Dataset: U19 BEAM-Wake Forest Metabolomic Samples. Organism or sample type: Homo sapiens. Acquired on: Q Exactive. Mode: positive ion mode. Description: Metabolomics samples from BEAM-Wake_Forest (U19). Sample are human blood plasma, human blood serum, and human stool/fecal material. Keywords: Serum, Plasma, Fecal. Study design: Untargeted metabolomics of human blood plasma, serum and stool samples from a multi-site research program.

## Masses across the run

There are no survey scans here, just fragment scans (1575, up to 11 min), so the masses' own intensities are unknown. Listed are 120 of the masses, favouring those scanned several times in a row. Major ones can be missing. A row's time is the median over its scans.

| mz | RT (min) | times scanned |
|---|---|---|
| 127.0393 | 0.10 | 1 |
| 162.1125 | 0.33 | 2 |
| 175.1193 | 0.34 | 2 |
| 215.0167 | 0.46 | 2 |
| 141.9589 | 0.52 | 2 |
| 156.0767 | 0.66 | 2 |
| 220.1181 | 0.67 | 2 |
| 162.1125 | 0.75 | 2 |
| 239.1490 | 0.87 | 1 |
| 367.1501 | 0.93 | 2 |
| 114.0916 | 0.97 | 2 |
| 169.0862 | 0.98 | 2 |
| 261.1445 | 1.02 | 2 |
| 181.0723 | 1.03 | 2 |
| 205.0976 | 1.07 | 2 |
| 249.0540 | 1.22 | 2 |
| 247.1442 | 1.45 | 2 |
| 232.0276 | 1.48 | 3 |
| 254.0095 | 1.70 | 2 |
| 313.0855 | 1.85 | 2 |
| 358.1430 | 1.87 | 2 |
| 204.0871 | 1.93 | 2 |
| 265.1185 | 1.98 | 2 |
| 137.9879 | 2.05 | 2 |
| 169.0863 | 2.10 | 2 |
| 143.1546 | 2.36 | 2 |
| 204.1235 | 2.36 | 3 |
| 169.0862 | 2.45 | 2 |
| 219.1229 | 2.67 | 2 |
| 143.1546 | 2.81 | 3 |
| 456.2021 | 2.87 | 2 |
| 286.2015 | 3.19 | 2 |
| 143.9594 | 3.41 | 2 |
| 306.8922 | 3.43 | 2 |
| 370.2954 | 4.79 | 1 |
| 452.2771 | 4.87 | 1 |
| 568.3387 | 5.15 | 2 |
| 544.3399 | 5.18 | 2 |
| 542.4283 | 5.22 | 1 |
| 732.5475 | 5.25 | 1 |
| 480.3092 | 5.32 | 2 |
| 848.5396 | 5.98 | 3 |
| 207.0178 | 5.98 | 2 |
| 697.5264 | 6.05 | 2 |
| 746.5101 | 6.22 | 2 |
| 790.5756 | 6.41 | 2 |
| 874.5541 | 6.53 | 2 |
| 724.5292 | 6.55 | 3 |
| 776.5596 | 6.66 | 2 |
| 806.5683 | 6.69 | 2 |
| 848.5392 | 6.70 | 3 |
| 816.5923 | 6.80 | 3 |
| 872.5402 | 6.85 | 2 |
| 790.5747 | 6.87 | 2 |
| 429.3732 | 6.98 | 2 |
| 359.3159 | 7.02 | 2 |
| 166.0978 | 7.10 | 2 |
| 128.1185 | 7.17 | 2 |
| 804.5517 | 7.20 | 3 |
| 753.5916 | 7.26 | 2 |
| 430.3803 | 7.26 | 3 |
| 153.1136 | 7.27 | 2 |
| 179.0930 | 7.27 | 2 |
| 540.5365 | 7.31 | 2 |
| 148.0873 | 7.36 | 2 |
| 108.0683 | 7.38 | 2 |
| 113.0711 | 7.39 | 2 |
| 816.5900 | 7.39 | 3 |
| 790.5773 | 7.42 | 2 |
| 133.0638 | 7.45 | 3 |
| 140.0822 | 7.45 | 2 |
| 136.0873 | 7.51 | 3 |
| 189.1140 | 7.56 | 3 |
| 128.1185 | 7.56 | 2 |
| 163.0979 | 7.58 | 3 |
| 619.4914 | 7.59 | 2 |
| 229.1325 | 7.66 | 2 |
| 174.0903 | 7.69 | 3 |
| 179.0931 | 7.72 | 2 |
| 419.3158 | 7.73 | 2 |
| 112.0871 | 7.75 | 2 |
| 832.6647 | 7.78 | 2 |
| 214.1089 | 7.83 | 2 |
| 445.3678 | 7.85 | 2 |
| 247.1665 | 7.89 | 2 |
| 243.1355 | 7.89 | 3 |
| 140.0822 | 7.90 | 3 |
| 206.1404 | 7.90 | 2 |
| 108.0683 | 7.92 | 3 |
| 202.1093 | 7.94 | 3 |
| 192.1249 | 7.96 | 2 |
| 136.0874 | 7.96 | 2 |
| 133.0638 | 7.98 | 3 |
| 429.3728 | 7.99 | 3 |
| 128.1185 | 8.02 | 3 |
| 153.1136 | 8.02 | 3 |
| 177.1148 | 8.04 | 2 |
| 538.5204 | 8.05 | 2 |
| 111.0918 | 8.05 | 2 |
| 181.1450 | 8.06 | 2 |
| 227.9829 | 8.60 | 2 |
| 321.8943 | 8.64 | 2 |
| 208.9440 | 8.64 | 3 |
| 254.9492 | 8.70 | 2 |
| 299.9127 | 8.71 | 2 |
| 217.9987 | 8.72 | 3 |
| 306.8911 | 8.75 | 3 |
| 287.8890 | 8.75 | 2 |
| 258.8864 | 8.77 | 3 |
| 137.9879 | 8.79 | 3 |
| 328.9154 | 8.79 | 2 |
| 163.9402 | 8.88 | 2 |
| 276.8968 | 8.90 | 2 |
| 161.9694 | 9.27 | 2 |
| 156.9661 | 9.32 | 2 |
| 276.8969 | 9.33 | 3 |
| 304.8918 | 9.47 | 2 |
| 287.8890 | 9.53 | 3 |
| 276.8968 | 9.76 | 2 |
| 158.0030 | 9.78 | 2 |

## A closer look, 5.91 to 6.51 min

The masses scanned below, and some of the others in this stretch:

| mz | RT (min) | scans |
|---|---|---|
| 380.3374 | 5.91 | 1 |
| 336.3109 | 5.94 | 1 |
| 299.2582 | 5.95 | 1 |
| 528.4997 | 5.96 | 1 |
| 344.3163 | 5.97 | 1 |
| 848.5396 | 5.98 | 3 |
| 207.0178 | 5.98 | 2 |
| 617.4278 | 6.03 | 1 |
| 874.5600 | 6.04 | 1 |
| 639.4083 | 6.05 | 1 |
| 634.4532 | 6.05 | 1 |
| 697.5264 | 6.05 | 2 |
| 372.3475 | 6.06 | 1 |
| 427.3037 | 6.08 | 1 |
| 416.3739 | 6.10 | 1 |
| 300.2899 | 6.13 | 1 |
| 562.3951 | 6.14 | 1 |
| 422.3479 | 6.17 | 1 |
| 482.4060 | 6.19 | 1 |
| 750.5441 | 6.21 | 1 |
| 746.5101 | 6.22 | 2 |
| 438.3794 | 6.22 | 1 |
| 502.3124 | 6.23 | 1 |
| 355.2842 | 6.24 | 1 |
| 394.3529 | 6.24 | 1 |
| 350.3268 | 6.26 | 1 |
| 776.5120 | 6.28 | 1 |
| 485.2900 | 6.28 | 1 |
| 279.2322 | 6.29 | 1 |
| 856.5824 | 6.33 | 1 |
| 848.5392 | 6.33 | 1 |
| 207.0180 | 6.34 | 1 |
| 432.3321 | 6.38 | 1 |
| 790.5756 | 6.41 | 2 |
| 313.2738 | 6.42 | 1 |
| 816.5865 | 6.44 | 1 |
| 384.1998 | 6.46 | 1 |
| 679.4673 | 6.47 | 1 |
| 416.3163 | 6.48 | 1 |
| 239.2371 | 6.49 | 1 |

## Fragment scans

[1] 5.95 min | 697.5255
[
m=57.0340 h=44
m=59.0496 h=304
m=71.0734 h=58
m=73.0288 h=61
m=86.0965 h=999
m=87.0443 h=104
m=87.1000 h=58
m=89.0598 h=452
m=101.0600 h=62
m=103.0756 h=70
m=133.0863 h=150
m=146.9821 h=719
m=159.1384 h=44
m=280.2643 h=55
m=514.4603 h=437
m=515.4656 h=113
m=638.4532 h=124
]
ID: Probably SM 32:1;O2, C37H75N2O6P, as [M+Na]+. A better scan would help confirm this. (p = 0.88).
Assigned peaks:
m/z 57.0340 C3H5O+
m/z 59.0496 C3H7O+
m/z 73.0288 C3H5O2+
m/z 86.0965 C5H12N+
m/z 87.0443 C4H7O2+
m/z 101.0600 C5H9O2+
m/z 103.0756 C5H11O2+
m/z 146.9821 C2H5NaO4P+
m/z 159.1384 C9H19O2+
m/z 280.2643 C18H34NO+
m/z 514.4603 C32H61NNaO2+
m/z 638.4532 C34H66NNaO6P+ (C3H9N lost)

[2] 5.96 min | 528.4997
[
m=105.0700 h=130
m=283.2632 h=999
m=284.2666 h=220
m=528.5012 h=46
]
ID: Tentative formulas, best first: C32H66NO4+, score 0.71. Assuming C32H66NO4+: assigned ions: 283.2632 C18H35O2+, 105.0700 C8H9+. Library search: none.

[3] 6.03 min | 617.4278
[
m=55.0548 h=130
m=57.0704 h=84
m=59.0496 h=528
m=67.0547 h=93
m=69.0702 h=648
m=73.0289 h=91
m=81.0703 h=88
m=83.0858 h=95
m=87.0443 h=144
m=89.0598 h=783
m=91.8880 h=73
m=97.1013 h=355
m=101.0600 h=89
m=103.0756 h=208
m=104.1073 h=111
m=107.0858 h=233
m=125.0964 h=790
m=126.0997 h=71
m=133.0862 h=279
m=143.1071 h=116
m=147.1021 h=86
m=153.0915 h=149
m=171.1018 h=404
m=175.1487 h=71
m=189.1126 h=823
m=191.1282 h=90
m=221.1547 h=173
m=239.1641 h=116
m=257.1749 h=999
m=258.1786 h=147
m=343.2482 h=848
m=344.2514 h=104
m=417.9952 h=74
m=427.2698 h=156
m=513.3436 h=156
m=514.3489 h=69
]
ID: Ion C33H61O10+, likely [M+H]+ of C33H60O10; structure open. (p = 0.91).
Assigned peaks:
m/z 55.0548 C4H7+
m/z 57.0704 C4H9+
m/z 59.0496 C3H7O+
m/z 67.0547 C5H7+
m/z 69.0702 C5H9+
m/z 73.0289 C3H5O2+
m/z 81.0703 C6H9+
m/z 83.0858 C6H11+
m/z 87.0443 C4H7O2+
m/z 89.0598 C4H9O2+
m/z 97.1013 C7H13+
m/z 101.0600 C5H9O2+
m/z 103.0756 C5H11O2+
m/z 107.0858 C8H11+
m/z 125.0964 C8H13O+
m/z 133.0862 C6H13O3+
m/z 143.1071 C8H15O2+
m/z 147.1021 C7H15O3+
m/z 153.0915 C9H13O2+
m/z 171.1018 C9H15O3+
m/z 175.1487 C13H19+
m/z 189.1126 C9H17O4+
m/z 191.1282 C9H19O4+
m/z 221.1547 C14H21O2+
m/z 239.1641 C14H23O3+
m/z 257.1749 C14H25O4+
m/z 343.2482 C19H35O5+
m/z 427.2698 C23H39O7+
m/z 513.3436 C28H49O8+

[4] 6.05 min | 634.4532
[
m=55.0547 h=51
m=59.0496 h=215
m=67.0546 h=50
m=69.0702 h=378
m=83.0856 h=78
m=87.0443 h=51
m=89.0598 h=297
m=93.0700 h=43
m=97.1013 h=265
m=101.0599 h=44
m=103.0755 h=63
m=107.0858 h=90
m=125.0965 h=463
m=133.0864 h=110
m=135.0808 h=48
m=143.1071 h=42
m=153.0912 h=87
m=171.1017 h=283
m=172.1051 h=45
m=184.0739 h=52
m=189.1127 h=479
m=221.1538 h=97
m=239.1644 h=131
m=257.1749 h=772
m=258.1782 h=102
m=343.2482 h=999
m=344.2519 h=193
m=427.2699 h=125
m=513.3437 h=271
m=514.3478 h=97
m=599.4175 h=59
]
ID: Comes out with scan 3, and the two masses fit one molecule, C33H60O10, as [M+H]+ there and [M+NH4]+ here. So this ion is probably C33H64NO10+.
Assigned peaks:
m/z 55.0547 C4H7+
m/z 59.0496 C3H7O+
m/z 67.0546 C5H7+
m/z 69.0702 C5H9+
m/z 83.0856 C6H11+
m/z 87.0443 C4H7O2+
m/z 89.0598 C4H9O2+
m/z 93.0700 C7H9+
m/z 97.1013 C7H13+
m/z 101.0599 C5H9O2+
m/z 103.0755 C5H11O2+
m/z 107.0858 C8H11+
m/z 125.0965 C8H13O+
m/z 133.0864 C6H13O3+
m/z 135.0808 C9H11O+
m/z 143.1071 C8H15O2+
m/z 153.0912 C9H13O2+
m/z 171.1017 C9H15O3+
m/z 189.1127 C9H17O4+
m/z 221.1538 C14H21O2+
m/z 239.1644 C14H23O3+
m/z 257.1749 C14H25O4+
m/z 343.2482 C19H35O5+
m/z 599.4175 C33H59O9+ (H2O + NH3 lost)

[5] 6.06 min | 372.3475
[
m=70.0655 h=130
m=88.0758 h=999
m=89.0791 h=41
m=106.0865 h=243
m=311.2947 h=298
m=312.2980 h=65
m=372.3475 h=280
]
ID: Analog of Lauryl diethanolamide (CCCCCCCCCCCC(=O)N(CCO)CCO); mass difference +84.0939, +C6H12. That gives C22H45NO3 ([M+H]+). Suggests C6H12 more (longer chain). The link is tentative.
Assigned peaks:
m/z 70.0655 C4H8N+
m/z 88.0758 C4H10NO+
m/z 106.0865 C4H12NO2+
m/z 311.2947 C20H39O2+ (C2H7NO lost)
m/z 372.3475 C22H46NO3+ (precursor)

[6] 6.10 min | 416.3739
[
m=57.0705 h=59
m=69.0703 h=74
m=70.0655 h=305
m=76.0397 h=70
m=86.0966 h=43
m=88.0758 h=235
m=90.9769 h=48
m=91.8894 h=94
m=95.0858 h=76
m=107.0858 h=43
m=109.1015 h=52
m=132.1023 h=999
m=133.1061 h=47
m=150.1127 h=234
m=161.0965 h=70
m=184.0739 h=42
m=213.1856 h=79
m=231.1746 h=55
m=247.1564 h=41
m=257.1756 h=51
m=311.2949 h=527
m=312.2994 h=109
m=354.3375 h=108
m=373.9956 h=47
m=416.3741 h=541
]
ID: Ion C24H50NO4+, likely [M+H]+ of C24H49NO4; structure open. (p = 0.95).
Assigned peaks:
m/z 57.0705 C4H9+
m/z 69.0703 C5H9+
m/z 70.0655 C4H8N+
m/z 76.0397 C2H6NO2+
m/z 86.0966 C5H12N+
m/z 88.0758 C4H10NO+
m/z 95.0858 C7H11+
m/z 107.0858 C8H11+
m/z 109.1015 C8H13+
m/z 132.1023 C6H14NO2+
m/z 150.1127 C6H16NO3+
m/z 161.0965 C11H13O+
m/z 213.1856 C13H25O2+
m/z 311.2949 C20H39O2+
m/z 354.3375 C22H44NO2+ (C2H6O2 lost)
m/z 416.3741 C24H50NO4+ (precursor)
Structure candidates for C24H49NO4 [M+H]+, most likely first:
CCCCCCCCCCCCCCCCCC(=O)OCCN(CCO)CCO: 21%
something else: 79%

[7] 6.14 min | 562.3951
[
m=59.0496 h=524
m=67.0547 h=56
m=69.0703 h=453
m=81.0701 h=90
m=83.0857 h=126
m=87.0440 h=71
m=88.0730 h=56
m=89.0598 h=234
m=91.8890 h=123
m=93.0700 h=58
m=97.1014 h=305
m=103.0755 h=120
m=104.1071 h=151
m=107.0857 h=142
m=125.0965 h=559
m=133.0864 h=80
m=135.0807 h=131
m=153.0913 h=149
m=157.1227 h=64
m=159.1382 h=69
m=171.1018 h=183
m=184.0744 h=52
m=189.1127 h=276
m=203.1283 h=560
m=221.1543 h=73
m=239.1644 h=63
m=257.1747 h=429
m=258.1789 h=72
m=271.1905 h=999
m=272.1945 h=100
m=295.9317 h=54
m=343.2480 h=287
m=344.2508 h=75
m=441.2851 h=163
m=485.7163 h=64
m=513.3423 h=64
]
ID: Ion C29H56NO9+, likely [M+NH4]+ of C29H52O9; structure open. (p = 0.97). Likely class: Fatty Acyls.
Assigned peaks:
m/z 59.0496 C3H7O+
m/z 67.0547 C5H7+
m/z 69.0703 C5H9+
m/z 81.0701 C6H9+
m/z 83.0857 C6H11+
m/z 87.0440 C4H7O2+
m/z 89.0598 C4H9O2+
m/z 93.0700 C7H9+
m/z 97.1014 C7H13+
m/z 103.0755 C5H11O2+
m/z 107.0857 C8H11+
m/z 125.0965 C8H13O+
m/z 133.0864 C6H13O3+
m/z 135.0807 C9H11O+
m/z 153.0913 C9H13O2+
m/z 157.1227 C9H17O2+
m/z 159.1382 C9H19O2+
m/z 171.1018 C9H15O3+
m/z 189.1127 C9H17O4+
m/z 203.1283 C10H19O4+
m/z 221.1543 C14H21O2+
m/z 239.1644 C14H23O3+
m/z 257.1747 C14H25O4+
m/z 271.1905 C15H27O4+
m/z 343.2480 C19H35O5+
m/z 513.3423 C28H49O8+

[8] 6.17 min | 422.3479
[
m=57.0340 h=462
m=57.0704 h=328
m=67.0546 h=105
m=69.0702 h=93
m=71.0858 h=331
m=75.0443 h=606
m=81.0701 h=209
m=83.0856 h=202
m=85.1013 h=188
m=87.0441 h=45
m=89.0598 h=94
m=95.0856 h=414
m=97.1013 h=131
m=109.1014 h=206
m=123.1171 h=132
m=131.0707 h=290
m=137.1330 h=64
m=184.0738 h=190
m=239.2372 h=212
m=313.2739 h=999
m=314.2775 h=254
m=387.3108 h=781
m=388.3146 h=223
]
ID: [M+NH4]+ of C22H44O6; a weak lead is [3-(2,3-dihydroxypropoxy)-2-hydroxypropyl] hexadecanoate, CCCCCCCCCCCCCCCC(=O)OCC(O)COCC(O)CO or something close to it. (p = 0.52). Likely class: Glycerolipids.
Assigned peaks:
m/z 57.0340 C3H5O+
m/z 57.0704 C4H9+
m/z 67.0546 C5H7+
m/z 69.0702 C5H9+
m/z 71.0858 C5H11+
m/z 75.0443 C3H7O2+
m/z 81.0701 C6H9+
m/z 83.0856 C6H11+
m/z 85.1013 C6H13+
m/z 87.0441 C4H7O2+
m/z 95.0856 C7H11+
m/z 97.1013 C7H13+
m/z 109.1014 C8H13+
m/z 123.1171 C9H15+
m/z 131.0707 C6H11O3+
m/z 137.1330 C10H17+
m/z 313.2739 C19H37O3+
m/z 387.3108 C22H43O5+ (H2O + NH3 lost)
Structure candidates for C22H44O6 [M+NH4]+, most likely first:
[3-(2,3-dihydroxypropoxy)-2-hydroxypropyl] hexadecanoate, CCCCCCCCCCCCCCCC(=O)OCC(O)COCC(O)CO: 42%
CC(C)CCCCCCCCCCCCC(=O)OCC(O)COCC(O)CO: 5%
CCCCCCCCCCCCCCCC(=O)OC(CO)COCC(O)CO (in silico): 5%
[2-(2,3-dihydroxypropoxy)-3-hydroxypropyl] hexadecanoate, CCCCCCCCCCCCCCCC(=O)OCC(CO)OCC(O)CO: 4%
something else: 44%

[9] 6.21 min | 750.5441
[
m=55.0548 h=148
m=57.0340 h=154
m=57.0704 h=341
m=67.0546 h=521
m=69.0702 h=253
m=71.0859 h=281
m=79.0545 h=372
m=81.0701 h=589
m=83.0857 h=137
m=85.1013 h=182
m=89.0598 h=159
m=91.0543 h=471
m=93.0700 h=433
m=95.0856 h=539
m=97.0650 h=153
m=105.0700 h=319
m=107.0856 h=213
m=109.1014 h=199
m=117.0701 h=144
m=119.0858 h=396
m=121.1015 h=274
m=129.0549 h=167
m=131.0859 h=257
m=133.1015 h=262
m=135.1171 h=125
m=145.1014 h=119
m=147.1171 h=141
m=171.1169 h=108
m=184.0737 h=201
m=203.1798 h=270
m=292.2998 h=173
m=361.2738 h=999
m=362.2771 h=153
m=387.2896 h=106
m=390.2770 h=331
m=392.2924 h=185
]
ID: The ion is C43H77NO7P+. (p = 0.96). Likely class: Glycerophospholipids.
Assigned peaks:
m/z 55.0548 C4H7+
m/z 57.0340 C3H5O+
m/z 57.0704 C4H9+
m/z 67.0546 C5H7+
m/z 69.0702 C5H9+
m/z 71.0859 C5H11+
m/z 79.0545 C6H7+
m/z 81.0701 C6H9+
m/z 83.0857 C6H11+
m/z 85.1013 C6H13+
m/z 91.0543 C7H7+
m/z 93.0700 C7H9+
m/z 95.0856 C7H11+
m/z 97.0650 C6H9O+
m/z 105.0700 C8H9+
m/z 107.0856 C8H11+
m/z 109.1014 C8H13+
m/z 117.0701 C9H9+
m/z 119.0858 C9H11+
m/z 121.1015 C9H13+
m/z 129.0549 C6H9O3+
m/z 131.0859 C10H11+
m/z 133.1015 C10H13+
m/z 135.1171 C10H15+
m/z 145.1014 C11H13+
m/z 147.1171 C11H15+
m/z 171.1169 C13H15+
m/z 184.0737 C5H15NO4P+
m/z 203.1798 C15H23+
m/z 292.2998 C20H38N+
m/z 361.2738 C23H37O3+
m/z 387.2896 C25H39O3+
m/z 390.2770 C20H41NO4P+
m/z 392.2924 C20H43NO4P+

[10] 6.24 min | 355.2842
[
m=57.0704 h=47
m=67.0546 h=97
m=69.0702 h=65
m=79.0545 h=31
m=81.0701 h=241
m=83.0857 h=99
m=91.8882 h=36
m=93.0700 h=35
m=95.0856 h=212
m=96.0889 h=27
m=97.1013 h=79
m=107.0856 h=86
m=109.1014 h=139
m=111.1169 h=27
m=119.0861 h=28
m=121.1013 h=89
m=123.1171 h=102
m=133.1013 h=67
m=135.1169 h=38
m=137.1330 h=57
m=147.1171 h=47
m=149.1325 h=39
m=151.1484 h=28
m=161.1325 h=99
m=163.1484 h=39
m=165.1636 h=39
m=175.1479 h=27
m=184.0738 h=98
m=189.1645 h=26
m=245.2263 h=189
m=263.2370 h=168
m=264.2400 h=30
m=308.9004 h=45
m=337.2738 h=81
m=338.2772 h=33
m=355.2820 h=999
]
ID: C21H38O4, [M+H]+: MG 18:2 or an isomer (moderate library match).
Assigned peaks:
m/z 79.0545 C6H7+
m/z 81.0701 C6H9+
m/z 83.0857 C6H11+
m/z 93.0700 C7H9+
m/z 95.0856 C7H11+
m/z 97.1013 C7H13+
m/z 107.0856 C8H11+
m/z 109.1014 C8H13+
m/z 111.1169 C8H15+
m/z 119.0861 C9H11+
m/z 121.1013 C9H13+
m/z 123.1171 C9H15+
m/z 133.1013 C10H13+
m/z 135.1169 C10H15+
m/z 137.1330 C10H17+
m/z 147.1171 C11H15+
m/z 149.1325 C11H17+
m/z 151.1484 C11H19+
m/z 161.1325 C12H17+
m/z 163.1484 C12H19+
m/z 165.1636 C12H21+
m/z 175.1479 C13H19+
m/z 189.1645 C14H21+
m/z 245.2263 C18H29+
m/z 263.2370 C18H31O+ (C3H8O3 lost)
m/z 337.2738 C21H37O3+ (H2O lost)
m/z 355.2820 C21H39O4+ (precursor)

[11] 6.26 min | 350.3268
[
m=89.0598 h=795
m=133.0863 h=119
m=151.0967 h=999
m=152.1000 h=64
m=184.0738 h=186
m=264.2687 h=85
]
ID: Ion C19H44NO4+, likely [M+NH4]+ of C19H40O4; structure open. (p = 0.94). Likely class: Organooxygen compounds.
Assigned peaks:
m/z 151.0967 C6H15O4+
m/z 264.2687 C18H34N+
Structure candidates for C19H40O4 [M+NH4]+, most likely first:
2-[2-(2-tridecoxyethoxy)ethoxy]ethanol, CCCCCCCCCCCCCOCCOCCOCCO: 50%
2-[2-(2-tridecan-2-yloxyethoxy)ethoxy]ethanol, CCCCCCCCCCCC(C)OCCOCCOCCO: 9%
something else: 41%

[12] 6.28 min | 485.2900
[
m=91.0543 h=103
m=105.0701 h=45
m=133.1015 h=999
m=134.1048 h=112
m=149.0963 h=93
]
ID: [M+H]+ of C29H40O6; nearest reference c1cc(CCC)ccc1C1OC(C(O)CO)C2OC(c3ccc(CCC)cc3)OC(CCC)C2O1, or a close isomer.
Assigned peaks:
m/z 91.0543 C7H7+
m/z 105.0701 C8H9+
m/z 133.1015 C10H13+
m/z 149.0963 C10H13O+

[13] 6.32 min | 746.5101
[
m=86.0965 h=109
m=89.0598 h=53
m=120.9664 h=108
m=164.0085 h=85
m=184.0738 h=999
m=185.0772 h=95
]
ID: Tentative composition C41H74NNaO7P+. (p = 0.72). Likely class: Glycerophospholipids.
Assigned peaks:
m/z 86.0965 C5H12N+
m/z 164.0085 C2H8NNaO4P+

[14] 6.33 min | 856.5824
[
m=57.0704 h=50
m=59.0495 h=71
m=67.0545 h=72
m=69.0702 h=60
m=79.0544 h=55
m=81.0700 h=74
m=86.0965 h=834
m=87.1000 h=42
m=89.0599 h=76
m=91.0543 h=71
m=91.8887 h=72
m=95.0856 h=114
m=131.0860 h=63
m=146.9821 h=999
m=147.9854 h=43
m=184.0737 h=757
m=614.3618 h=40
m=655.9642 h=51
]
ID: Probably PC 40:6, C48H84NO8P, as [M+Na]+. (p = 0.89).
Assigned peaks:
m/z 57.0704 C4H9+
m/z 59.0495 C3H7O+
m/z 67.0545 C5H7+
m/z 69.0702 C5H9+
m/z 79.0544 C6H7+
m/z 81.0700 C6H9+
m/z 86.0965 C5H12N+
m/z 91.0543 C7H7+
m/z 95.0856 C7H11+
m/z 131.0860 C10H11+
m/z 146.9821 C2H5NaO4P+

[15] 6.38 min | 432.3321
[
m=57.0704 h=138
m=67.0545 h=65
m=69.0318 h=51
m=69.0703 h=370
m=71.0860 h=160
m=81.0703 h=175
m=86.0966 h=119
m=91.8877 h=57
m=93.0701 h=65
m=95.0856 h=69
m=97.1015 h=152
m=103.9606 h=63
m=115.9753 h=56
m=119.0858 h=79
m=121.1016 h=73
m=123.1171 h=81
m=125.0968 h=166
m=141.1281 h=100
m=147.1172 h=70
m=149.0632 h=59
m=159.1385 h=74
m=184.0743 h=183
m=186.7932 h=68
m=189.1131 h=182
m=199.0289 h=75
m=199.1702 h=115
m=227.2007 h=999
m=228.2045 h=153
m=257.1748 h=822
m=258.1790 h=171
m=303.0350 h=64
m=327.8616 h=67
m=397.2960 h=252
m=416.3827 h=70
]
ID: Ion C23H46NO6+, likely [M+NH4]+ of C23H42O6; structure open. (p = 0.96). Likely class: Fatty Acyls.
Assigned peaks:
m/z 57.0704 C4H9+
m/z 67.0545 C5H7+
m/z 69.0703 C5H9+
m/z 71.0860 C5H11+
m/z 81.0703 C6H9+
m/z 93.0701 C7H9+
m/z 95.0856 C7H11+
m/z 97.1015 C7H13+
m/z 119.0858 C9H11+
m/z 121.1016 C9H13+
m/z 123.1171 C9H15+
m/z 125.0968 C8H13O+
m/z 141.1281 C9H17O+
m/z 147.1172 C11H15+
m/z 159.1385 C9H19O2+
m/z 189.1131 C9H17O4+
m/z 199.1702 C12H23O2+
m/z 227.2007 C14H27O2+
m/z 257.1748 C14H25O4+
m/z 397.2960 C23H41O5+ (H2O + NH3 lost)
Structure candidates for C23H42O6 [M+NH4]+, most likely first:
CCCCCCCCC(=O)OCC(C)(C)COC(=O)CCCCCCCC(=O)O (in silico): 17%
something else: 83%

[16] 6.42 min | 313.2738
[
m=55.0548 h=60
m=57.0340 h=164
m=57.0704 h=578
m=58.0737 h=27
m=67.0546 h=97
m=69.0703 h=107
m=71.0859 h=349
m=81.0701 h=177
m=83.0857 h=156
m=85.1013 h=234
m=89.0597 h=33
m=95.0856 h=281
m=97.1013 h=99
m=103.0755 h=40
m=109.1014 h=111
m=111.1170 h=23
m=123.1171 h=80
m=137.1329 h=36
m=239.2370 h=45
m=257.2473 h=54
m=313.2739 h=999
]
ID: The ion is C19H37O3+. (p = 1.00).
Assigned peaks:
m/z 55.0548 C4H7+
m/z 57.0340 C3H5O+
m/z 57.0704 C4H9+
m/z 67.0546 C5H7+
m/z 69.0703 C5H9+
m/z 71.0859 C5H11+
m/z 81.0701 C6H9+
m/z 83.0857 C6H11+
m/z 85.1013 C6H13+
m/z 95.0856 C7H11+
m/z 97.1013 C7H13+
m/z 103.0755 C5H11O2+
m/z 109.1014 C8H13+
m/z 111.1170 C8H15+
m/z 123.1171 C9H15+
m/z 137.1329 C10H17+
m/z 239.2370 C16H31O+ (C3H6O2 lost)
m/z 257.2473 C16H33O2+ (C3H4O lost)
m/z 313.2739 C19H37O3+ (precursor)

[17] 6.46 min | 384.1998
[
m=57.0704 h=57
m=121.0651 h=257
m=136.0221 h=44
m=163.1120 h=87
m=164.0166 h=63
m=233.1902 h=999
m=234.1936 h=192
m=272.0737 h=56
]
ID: Tentative composition C23H30NO2S+. (p = 0.66). Likely class: Benzothiazoles.
Assigned peaks:
m/z 57.0704 C4H9+
m/z 121.0651 C8H9O+
m/z 136.0221 C7H6NS+
m/z 163.1120 C11H15O+
m/z 164.0166 C8H6NOS+
m/z 233.1902 C16H25O+
m/z 272.0737 C15H14NO2S+

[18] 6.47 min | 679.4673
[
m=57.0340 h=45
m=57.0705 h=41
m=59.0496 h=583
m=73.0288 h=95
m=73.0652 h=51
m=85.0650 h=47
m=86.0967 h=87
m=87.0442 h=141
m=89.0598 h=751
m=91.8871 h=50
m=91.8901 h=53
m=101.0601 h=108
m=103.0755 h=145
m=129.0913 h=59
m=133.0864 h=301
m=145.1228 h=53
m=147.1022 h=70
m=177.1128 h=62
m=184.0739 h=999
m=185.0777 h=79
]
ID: Small ions: 147.1022 C7H15O3+, 145.1228 C8H17O2+, 133.0864 C6H13O3+, 129.0913 C7H13O2+, 103.0755 C5H11O2+, 101.0601 C5H9O2+, 89.0598 C4H9O2+, 87.0442 C4H7O2+, 86.0967 C5H12N+, 73.0652 C4H9O+, 73.0288 C3H5O2+, 59.0496 C3H7O+. Commonly read as 133.0864 (polyethylene glycol unit), 89.0598 (polyethylene glycol unit), though other structures fit. No formula scored well. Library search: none.

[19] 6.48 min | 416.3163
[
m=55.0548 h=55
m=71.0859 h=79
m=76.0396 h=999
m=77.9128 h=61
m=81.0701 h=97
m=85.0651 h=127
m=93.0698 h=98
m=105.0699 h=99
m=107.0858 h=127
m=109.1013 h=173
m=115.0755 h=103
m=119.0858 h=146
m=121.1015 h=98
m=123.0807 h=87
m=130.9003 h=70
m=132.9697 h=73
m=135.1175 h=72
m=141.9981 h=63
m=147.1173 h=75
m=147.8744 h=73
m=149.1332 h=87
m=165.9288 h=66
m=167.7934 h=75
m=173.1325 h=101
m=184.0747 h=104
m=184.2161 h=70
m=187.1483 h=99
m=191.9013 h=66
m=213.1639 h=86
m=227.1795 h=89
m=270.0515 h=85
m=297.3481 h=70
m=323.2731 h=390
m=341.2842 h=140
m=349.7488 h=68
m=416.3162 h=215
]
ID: The ion is C26H42NO3+. (p = 1.00). Likely class: Steroids and steroid derivatives.
Assigned peaks:
m/z 55.0548 C4H7+
m/z 71.0859 C5H11+
m/z 76.0396 C2H6NO2+
m/z 81.0701 C6H9+
m/z 85.0651 C5H9O+
m/z 93.0698 C7H9+
m/z 105.0699 C8H9+
m/z 107.0858 C8H11+
m/z 109.1013 C8H13+
m/z 115.0755 C6H11O2+
m/z 119.0858 C9H11+
m/z 121.1015 C9H13+
m/z 123.0807 C8H11O+
m/z 135.1175 C10H15+
m/z 147.1173 C11H15+
m/z 149.1332 C11H17+
m/z 173.1325 C13H17+
m/z 187.1483 C14H19+
m/z 213.1639 C16H21+
m/z 227.1795 C17H23+
m/z 323.2731 C24H35+ (C2H7NO3 lost)
m/z 341.2842 C24H37O+ (C2H5NO2 lost)
m/z 416.3162 C26H42NO3+ (precursor)

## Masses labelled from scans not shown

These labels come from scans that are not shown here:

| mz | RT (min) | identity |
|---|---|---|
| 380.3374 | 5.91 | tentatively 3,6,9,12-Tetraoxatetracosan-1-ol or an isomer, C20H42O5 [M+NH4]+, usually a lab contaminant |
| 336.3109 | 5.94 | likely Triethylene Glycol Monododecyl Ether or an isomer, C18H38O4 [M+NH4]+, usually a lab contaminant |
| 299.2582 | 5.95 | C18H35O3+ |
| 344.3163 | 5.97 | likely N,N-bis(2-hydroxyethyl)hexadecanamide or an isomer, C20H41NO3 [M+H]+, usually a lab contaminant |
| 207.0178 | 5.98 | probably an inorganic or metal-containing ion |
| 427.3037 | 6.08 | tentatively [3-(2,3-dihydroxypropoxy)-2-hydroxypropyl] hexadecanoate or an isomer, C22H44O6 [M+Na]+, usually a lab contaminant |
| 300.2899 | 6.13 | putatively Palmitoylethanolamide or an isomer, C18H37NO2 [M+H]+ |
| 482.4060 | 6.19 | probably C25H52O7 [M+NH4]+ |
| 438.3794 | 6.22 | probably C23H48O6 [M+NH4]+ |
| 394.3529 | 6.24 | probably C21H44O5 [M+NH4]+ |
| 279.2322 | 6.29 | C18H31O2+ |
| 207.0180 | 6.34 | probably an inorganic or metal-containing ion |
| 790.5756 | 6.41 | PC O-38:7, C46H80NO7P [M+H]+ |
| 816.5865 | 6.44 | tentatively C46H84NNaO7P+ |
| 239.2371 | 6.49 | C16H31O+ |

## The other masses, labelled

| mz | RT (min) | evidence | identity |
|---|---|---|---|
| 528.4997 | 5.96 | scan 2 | unassigned |
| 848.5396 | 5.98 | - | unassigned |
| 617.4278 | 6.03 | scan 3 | probably C33H60O10 [M+H]+ |
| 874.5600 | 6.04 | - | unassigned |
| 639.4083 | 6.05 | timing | probably [M+Na]+ of the molecule that gives 617.4278 (C33H60O10) |
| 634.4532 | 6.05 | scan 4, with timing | probably [M+NH4]+ of the molecule that gives 617.4278 (C33H60O10) |
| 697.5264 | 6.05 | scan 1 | likely SM 32:1;O2, C37H75N2O6P [M+Na]+ |
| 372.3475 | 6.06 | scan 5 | probably C22H45NO3 [M+H]+ |
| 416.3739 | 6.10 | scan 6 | probably C24H49NO4 [M+H]+ |
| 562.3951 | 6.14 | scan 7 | probably C29H52O9 [M+NH4]+ |
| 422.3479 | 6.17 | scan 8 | tentatively [3-(2,3-dihydroxypropoxy)-2-hydroxypropyl] hexadecanoate or an isomer, C22H44O6 [M+NH4]+, usually a lab contaminant |
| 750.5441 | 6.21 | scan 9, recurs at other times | C43H77NO7P+ (perhaps background, or a peak's tail) |
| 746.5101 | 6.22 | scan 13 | tentatively C41H74NNaO7P+ |
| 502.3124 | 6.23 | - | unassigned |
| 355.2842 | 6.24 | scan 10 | tentatively MG 18:2 or an isomer, C21H38O4 [M+H]+ |
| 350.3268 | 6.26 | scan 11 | probably C19H40O4 [M+NH4]+ |
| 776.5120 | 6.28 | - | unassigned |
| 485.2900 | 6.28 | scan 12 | tentatively CCCc1ccc(C2OC(C(O)CO)C3OC(c4ccc(CCC)cc4)OC(CCC)C3O2)cc1 or an isomer, C29H40O6 [M+H]+ |
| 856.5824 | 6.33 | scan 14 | likely PC 40:6, C48H84NO8P [M+Na]+ |
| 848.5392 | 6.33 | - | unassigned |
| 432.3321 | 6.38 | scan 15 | probably C23H42O6 [M+NH4]+ |
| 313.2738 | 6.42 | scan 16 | C19H37O3+ |
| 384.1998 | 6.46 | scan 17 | tentatively C23H30NO2S+ |
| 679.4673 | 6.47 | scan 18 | unassigned |
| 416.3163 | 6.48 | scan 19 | C26H42NO3+ |

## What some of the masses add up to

- At 6.03 min, 3 masses probably come from one molecule, C33H60O10: 617.4278 [M+H]+, 639.4083 [M+Na]+ and 634.4532 [M+NH4]+.